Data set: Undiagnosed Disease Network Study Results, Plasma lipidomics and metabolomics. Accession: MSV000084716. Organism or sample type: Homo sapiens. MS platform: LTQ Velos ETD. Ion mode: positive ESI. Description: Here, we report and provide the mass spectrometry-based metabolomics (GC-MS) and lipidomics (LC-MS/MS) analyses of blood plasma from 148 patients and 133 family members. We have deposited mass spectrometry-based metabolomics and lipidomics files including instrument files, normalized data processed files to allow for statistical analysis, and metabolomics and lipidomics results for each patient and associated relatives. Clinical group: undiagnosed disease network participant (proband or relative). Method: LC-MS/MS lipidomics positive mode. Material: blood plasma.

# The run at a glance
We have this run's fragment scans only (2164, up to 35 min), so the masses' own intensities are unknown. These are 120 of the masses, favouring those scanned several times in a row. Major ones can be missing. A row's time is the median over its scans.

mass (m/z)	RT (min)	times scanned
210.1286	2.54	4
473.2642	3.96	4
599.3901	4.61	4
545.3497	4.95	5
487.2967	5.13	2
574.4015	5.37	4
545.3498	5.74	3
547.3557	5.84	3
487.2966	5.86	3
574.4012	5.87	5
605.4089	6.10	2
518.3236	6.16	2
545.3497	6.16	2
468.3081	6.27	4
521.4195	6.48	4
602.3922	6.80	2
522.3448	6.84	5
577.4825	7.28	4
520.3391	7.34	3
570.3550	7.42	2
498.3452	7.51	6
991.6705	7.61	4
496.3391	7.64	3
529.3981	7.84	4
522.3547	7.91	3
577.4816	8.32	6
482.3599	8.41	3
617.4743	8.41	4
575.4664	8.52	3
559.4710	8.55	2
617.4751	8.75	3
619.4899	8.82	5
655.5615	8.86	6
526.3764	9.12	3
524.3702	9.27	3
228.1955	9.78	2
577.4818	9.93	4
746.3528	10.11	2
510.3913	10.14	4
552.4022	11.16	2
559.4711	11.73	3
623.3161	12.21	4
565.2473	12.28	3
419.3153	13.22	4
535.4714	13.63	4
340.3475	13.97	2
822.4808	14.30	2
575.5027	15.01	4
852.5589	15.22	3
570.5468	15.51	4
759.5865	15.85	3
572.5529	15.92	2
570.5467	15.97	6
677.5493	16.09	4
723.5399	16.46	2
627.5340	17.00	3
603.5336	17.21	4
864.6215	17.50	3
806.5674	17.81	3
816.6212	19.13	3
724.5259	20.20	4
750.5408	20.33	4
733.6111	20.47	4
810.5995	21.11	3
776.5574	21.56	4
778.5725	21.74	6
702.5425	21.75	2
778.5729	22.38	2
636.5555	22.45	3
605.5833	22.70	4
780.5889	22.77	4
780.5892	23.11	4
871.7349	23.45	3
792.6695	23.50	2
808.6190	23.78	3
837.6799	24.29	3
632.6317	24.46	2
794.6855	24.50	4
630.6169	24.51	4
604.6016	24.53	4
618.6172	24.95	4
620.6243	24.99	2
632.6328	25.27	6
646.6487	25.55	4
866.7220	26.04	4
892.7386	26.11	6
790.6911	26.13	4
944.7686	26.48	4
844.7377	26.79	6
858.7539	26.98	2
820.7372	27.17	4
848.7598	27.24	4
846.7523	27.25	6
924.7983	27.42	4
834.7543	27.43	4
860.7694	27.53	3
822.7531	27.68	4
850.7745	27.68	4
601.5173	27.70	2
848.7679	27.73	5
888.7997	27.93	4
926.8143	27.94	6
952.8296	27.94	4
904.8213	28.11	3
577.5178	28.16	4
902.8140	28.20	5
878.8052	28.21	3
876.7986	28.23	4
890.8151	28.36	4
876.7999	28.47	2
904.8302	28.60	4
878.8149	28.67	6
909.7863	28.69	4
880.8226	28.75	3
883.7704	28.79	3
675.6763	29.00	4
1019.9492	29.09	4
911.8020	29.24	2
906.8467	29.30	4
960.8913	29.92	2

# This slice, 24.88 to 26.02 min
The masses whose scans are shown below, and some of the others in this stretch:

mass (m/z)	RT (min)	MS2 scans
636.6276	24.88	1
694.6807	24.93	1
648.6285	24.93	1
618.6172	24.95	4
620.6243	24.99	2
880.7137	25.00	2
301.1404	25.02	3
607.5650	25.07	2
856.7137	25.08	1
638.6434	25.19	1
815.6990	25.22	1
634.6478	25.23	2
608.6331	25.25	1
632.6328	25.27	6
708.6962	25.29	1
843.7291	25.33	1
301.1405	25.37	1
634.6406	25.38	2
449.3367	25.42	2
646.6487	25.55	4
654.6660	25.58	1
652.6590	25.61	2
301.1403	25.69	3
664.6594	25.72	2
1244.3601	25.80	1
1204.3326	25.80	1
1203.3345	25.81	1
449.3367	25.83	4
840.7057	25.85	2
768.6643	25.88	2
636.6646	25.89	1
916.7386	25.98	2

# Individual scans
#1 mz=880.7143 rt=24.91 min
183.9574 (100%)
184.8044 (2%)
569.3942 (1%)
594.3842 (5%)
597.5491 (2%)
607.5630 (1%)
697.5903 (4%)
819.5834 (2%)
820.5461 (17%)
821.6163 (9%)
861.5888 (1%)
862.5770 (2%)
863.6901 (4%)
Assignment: Ion formula probably C52H99NO7P+. A better scan would help confirm this.

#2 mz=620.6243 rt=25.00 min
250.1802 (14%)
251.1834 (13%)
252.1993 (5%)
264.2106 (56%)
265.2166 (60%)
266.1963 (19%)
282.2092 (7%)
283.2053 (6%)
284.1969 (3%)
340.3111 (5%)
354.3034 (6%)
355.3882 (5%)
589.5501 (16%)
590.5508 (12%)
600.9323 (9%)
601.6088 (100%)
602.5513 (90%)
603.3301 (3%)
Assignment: Ion formula probably C41H80NO2+. The selected precursor is its M+2 isotope peak.

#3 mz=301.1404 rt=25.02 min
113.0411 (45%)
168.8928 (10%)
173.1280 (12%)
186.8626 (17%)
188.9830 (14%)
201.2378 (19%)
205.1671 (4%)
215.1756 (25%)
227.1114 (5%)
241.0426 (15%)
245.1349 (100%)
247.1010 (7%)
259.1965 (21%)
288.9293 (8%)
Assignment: Ion formula probably C16H22NaO4+. A better scan would help confirm this. Much of the strong signal is not assigned to this ion.

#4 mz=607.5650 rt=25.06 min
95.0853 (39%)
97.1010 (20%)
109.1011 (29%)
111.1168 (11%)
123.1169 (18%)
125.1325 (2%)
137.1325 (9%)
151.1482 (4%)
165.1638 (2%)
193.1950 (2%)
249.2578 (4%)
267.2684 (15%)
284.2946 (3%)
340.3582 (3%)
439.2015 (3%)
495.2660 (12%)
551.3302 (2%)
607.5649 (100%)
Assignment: Likely formula C39H76O5 ([M+H-H2O]+, ion C39H75O4+).
Assigned peaks:
- 95.0853: C7H11+
- 97.1010: C7H13+
- 109.1011: C8H13+
- 111.1168: C8H15+
- 123.1169: C9H15+
- 125.1325: C9H17+
- 137.1325: C10H17+
- 151.1482: C11H19+
- 165.1638: C12H21+
- 249.2578: C18H33+
- 267.2684: C18H35O+
- 607.5649: C39H75O4+ (precursor)

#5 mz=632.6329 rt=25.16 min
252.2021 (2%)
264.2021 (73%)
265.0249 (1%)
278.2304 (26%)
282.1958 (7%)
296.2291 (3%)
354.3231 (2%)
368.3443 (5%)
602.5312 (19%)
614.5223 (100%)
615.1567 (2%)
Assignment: Reads as inorganic or metal-containing ion.

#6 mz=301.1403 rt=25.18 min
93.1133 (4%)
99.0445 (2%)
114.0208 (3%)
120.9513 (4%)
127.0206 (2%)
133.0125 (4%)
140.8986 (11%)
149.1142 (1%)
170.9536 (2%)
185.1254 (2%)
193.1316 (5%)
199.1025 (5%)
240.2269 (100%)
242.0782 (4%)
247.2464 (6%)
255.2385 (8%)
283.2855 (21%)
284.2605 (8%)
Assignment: Ion formula probably C16H22NaO4+. A better scan would help confirm this. Much of the strong signal is not assigned to this ion.

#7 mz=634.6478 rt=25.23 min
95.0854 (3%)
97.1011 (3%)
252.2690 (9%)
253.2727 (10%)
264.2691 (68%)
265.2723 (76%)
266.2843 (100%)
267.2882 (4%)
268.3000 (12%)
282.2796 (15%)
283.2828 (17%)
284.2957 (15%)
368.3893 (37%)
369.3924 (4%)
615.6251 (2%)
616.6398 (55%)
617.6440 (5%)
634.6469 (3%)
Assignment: Ion formula probably C42H84NO2+. A better scan would help confirm this.
Assigned peaks:
- 252.2690: C17H34N+
- 264.2691: C18H34N+
- 266.2843: C18H36N+
- 268.3000: C18H38N+
- 282.2796: C18H36NO+
- 284.2957: C18H38NO+
- 368.3893: C24H50NO+
- 616.6398: C42H82NO+ (loss of H2O)
- 634.6469: C42H84NO2+ (precursor)

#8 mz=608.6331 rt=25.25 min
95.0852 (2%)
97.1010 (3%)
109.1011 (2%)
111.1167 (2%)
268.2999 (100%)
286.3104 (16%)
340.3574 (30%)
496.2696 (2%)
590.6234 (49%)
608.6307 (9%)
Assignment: Likely formula C40H81NO2 ([M+H]+, ion C40H82NO2+).
Assigned peaks:
- 268.2999: C18H38N+
- 286.3104: C18H40NO+
- 340.3574: C22H46NO+
- 590.6234: C40H80NO+ (loss of H2O)
- 608.6307: C40H82NO2+ (precursor)

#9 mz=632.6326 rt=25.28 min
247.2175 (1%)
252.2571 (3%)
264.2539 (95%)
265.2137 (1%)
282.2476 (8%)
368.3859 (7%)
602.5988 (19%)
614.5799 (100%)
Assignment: Ion formula probably C42H82NO2+. A better scan would help confirm this. Much of the strong signal is not assigned to this ion.

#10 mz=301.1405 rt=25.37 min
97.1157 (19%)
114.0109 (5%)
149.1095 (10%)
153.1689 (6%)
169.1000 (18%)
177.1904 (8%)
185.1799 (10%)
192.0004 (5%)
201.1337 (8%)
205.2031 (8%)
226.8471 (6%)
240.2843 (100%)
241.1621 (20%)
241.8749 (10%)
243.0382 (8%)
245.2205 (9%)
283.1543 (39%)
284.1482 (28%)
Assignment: Ion formula probably C16H22NaO4+. A better scan would help confirm this. Much of the strong signal is not assigned to this ion.

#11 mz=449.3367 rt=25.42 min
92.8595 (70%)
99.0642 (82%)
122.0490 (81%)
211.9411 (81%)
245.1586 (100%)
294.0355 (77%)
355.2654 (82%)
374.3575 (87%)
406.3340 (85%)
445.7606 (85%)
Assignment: Ion formula probably C26H45N2O4+. A better scan would help confirm this.

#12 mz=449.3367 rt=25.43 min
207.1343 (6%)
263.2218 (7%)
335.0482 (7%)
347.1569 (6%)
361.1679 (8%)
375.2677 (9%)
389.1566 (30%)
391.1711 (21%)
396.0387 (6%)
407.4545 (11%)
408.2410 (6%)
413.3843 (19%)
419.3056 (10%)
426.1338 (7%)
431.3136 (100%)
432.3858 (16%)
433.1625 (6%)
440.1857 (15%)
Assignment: Ion formula probably C26H45N2O4+. A better scan would help confirm this. Much of the strong signal is not assigned to this ion.

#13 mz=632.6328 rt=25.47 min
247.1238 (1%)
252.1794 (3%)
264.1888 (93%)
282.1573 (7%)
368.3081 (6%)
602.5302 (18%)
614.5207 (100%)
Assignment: Reads as inorganic or metal-containing ion. A better scan would help confirm this.

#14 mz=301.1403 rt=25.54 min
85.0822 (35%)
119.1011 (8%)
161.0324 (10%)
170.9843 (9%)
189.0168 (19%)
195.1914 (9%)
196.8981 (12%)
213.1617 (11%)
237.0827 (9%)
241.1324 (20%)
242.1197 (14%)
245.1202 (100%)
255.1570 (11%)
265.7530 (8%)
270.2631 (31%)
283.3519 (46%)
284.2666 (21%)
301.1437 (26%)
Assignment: Ion formula probably C16H22NaO4+. A better scan would help confirm this. Much of the strong signal is not assigned to this ion.

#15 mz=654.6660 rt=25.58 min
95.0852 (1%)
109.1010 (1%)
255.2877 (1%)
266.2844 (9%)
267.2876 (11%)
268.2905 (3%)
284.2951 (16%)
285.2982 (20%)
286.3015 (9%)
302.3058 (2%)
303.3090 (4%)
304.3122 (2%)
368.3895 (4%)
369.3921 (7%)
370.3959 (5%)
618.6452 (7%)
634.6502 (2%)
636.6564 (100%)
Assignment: Ion formula C42H86NO3+; adduct and structure open. The selected precursor is its M+2 isotope peak.

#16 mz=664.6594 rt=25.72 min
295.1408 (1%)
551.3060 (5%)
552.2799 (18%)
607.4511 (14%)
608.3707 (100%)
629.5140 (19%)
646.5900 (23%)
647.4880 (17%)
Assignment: Ion formula probably C43H86NO3+. A better scan would help confirm this. Much of the strong signal is not assigned to this ion.

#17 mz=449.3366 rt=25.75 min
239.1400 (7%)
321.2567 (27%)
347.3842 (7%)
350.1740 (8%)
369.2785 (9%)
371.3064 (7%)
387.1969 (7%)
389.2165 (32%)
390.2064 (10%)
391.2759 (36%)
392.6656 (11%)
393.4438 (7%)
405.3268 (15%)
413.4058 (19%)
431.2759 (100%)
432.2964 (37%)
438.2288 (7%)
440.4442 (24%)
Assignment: Ion formula probably C26H45N2O4+. Much of the strong signal is not assigned to this ion.

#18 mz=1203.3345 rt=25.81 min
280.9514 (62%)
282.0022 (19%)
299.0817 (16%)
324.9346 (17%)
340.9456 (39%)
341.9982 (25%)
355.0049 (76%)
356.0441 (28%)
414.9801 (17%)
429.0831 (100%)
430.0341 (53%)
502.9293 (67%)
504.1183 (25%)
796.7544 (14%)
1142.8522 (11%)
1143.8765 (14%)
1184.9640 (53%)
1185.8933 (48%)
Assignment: Reads as siloxane background ion. A better scan would help confirm this.

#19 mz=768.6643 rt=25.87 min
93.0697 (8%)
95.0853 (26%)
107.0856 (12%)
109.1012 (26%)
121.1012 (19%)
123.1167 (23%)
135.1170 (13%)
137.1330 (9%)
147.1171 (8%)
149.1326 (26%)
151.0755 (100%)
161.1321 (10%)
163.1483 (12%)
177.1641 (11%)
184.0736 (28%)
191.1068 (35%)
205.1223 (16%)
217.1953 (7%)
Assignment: Likely formula C53H82O2 ([M+NH4]+, ion C53H86NO2+).
Assigned peaks:
- 93.0697: C7H9+
- 95.0853: C7H11+
- 107.0856: C8H11+
- 109.1012: C8H13+
- 121.1012: C9H13+
- 123.1167: C9H15+
- 135.1170: C10H15+
- 137.1330: C10H17+
- 147.1171: C11H15+
- 149.1326: C11H17+
- 151.0755: C9H11O2+
- 161.1321: C12H17+
- 163.1483: C12H19+
- 177.1641: C13H21+
- 191.1068: C12H15O2+
- 205.1223: C13H17O2+
- 217.1953: C16H25+
Chance of each structure for C53H82O2 [M+NH4]+:
- plastochromanol 8, CC(C)=CCCC(C)=CCCC(C)=CCCC(C)=CCCC(C)=CCCC(C)=CCCC(C)=CCCC(C)=CCCC1(C)CCc2cc(O)c(C)c(C)c2O1 0.25
- plastoquinol-9, CC(C)=CCCC(C)=CCCC(C)=CCCC(C)=CCCC(C)=CCCC(C)=CCCC(C)=CCCC(C)=CCCC(C)=CCc1cc(O)c(C)c(C)c1O 0.22
- not listed 0.53

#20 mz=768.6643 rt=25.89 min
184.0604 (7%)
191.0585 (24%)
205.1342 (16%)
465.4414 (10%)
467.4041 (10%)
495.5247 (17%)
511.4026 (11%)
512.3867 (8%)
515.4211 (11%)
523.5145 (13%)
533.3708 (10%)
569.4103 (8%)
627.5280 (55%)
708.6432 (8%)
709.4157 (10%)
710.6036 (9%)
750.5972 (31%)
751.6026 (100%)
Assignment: Ion formula probably C53H86NO2+. A better scan would help confirm this. Much of the strong signal is not assigned to this ion.

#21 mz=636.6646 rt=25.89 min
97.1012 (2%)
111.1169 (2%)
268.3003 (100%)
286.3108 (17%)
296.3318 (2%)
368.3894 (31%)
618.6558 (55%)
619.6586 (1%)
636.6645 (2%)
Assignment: [M+H]+ of C42H85NO2; a weak lead is N-[(2S,3R)-3-hydroxyoctadecan-2-yl]tetracosanamide, CCCCCCCCCCCCCCCCCCCCCCCC(=O)NC(C)C(O)CCCCCCCCCCCCCCC or something close to it.
Assigned peaks:
- 268.3003: C18H38N+
- 286.3108: C18H40NO+
- 368.3894: C24H50NO+
- 618.6558: C42H84NO+ (loss of H2O)
- 636.6645: C42H86NO2+ (precursor)

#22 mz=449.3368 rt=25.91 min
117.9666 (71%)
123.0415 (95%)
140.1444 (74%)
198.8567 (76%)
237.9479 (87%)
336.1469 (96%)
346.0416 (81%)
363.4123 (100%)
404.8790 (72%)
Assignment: Ion formula probably C26H45N2O4+. A better scan would help confirm this.

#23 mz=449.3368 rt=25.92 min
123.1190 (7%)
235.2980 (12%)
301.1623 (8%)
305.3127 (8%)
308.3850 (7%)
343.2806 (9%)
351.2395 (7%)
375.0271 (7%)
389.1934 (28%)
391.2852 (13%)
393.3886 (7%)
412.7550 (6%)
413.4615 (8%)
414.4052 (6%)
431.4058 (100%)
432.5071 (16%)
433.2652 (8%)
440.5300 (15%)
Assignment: Ion formula probably C26H45N2O4+. A better scan would help confirm this. Much of the strong signal is not assigned to this ion.

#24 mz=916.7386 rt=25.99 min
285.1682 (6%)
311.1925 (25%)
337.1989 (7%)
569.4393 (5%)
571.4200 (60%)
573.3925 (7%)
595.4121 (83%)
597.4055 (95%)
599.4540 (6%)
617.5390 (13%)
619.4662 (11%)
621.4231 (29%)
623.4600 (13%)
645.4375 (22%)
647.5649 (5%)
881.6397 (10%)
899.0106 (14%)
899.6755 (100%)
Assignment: Ion formula probably C59H98NO6+. Much of the strong signal is not assigned to this ion.

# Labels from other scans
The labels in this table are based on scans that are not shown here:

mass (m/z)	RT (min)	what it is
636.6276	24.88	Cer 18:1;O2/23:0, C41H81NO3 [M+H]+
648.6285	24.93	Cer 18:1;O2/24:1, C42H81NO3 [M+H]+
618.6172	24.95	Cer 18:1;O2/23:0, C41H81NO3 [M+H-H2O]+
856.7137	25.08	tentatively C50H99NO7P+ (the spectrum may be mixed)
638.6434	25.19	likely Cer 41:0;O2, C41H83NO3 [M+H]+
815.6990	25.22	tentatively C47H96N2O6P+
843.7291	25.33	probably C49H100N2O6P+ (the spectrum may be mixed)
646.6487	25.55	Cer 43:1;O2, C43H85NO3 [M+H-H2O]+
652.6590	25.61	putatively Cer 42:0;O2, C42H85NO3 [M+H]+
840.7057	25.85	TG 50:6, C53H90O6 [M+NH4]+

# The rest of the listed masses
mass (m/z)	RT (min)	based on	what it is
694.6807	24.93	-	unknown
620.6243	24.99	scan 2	perhaps an isotope peak of C41H80NO2+
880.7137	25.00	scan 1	tentatively C52H99NO7P+
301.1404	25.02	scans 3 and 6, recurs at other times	tentatively C16H22NaO4+ (the spectrum may be mixed) (perhaps background, or a peak's tail)
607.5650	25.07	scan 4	probably C39H76O5 [M+H-H2O]+
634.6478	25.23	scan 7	tentatively C42H84NO2+
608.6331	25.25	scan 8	probably C40H81NO2 [M+H]+
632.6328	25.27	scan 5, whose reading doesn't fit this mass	unknown
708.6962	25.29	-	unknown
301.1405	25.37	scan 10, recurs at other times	tentatively C16H22NaO4+ (the spectrum may be mixed) (perhaps background, or a peak's tail)
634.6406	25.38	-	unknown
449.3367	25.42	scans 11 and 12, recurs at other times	tentatively C26H45N2O4+ (perhaps background, or a peak's tail)
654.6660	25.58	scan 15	perhaps an isotope peak of C42H86NO3+
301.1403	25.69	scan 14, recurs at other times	tentatively C16H22NaO4+ (the spectrum may be mixed) (perhaps background, or a peak's tail)
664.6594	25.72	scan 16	tentatively C43H86NO3+ (the spectrum may be mixed)
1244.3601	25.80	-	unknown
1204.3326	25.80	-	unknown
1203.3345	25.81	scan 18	probably a siloxane background ion
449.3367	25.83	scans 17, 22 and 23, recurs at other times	tentatively C26H45N2O4+ (the spectrum may be mixed) (perhaps background, or a peak's tail)
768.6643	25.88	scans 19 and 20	probably C53H82O2 [M+NH4]+
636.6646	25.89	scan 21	tentatively N-[(2S,3R)-3-hydroxyoctadecan-2-yl]tetracosanamide or an isomer, C42H85NO2 [M+H]+
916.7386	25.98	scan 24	tentatively C59H98NO6+ (the spectrum may be mixed)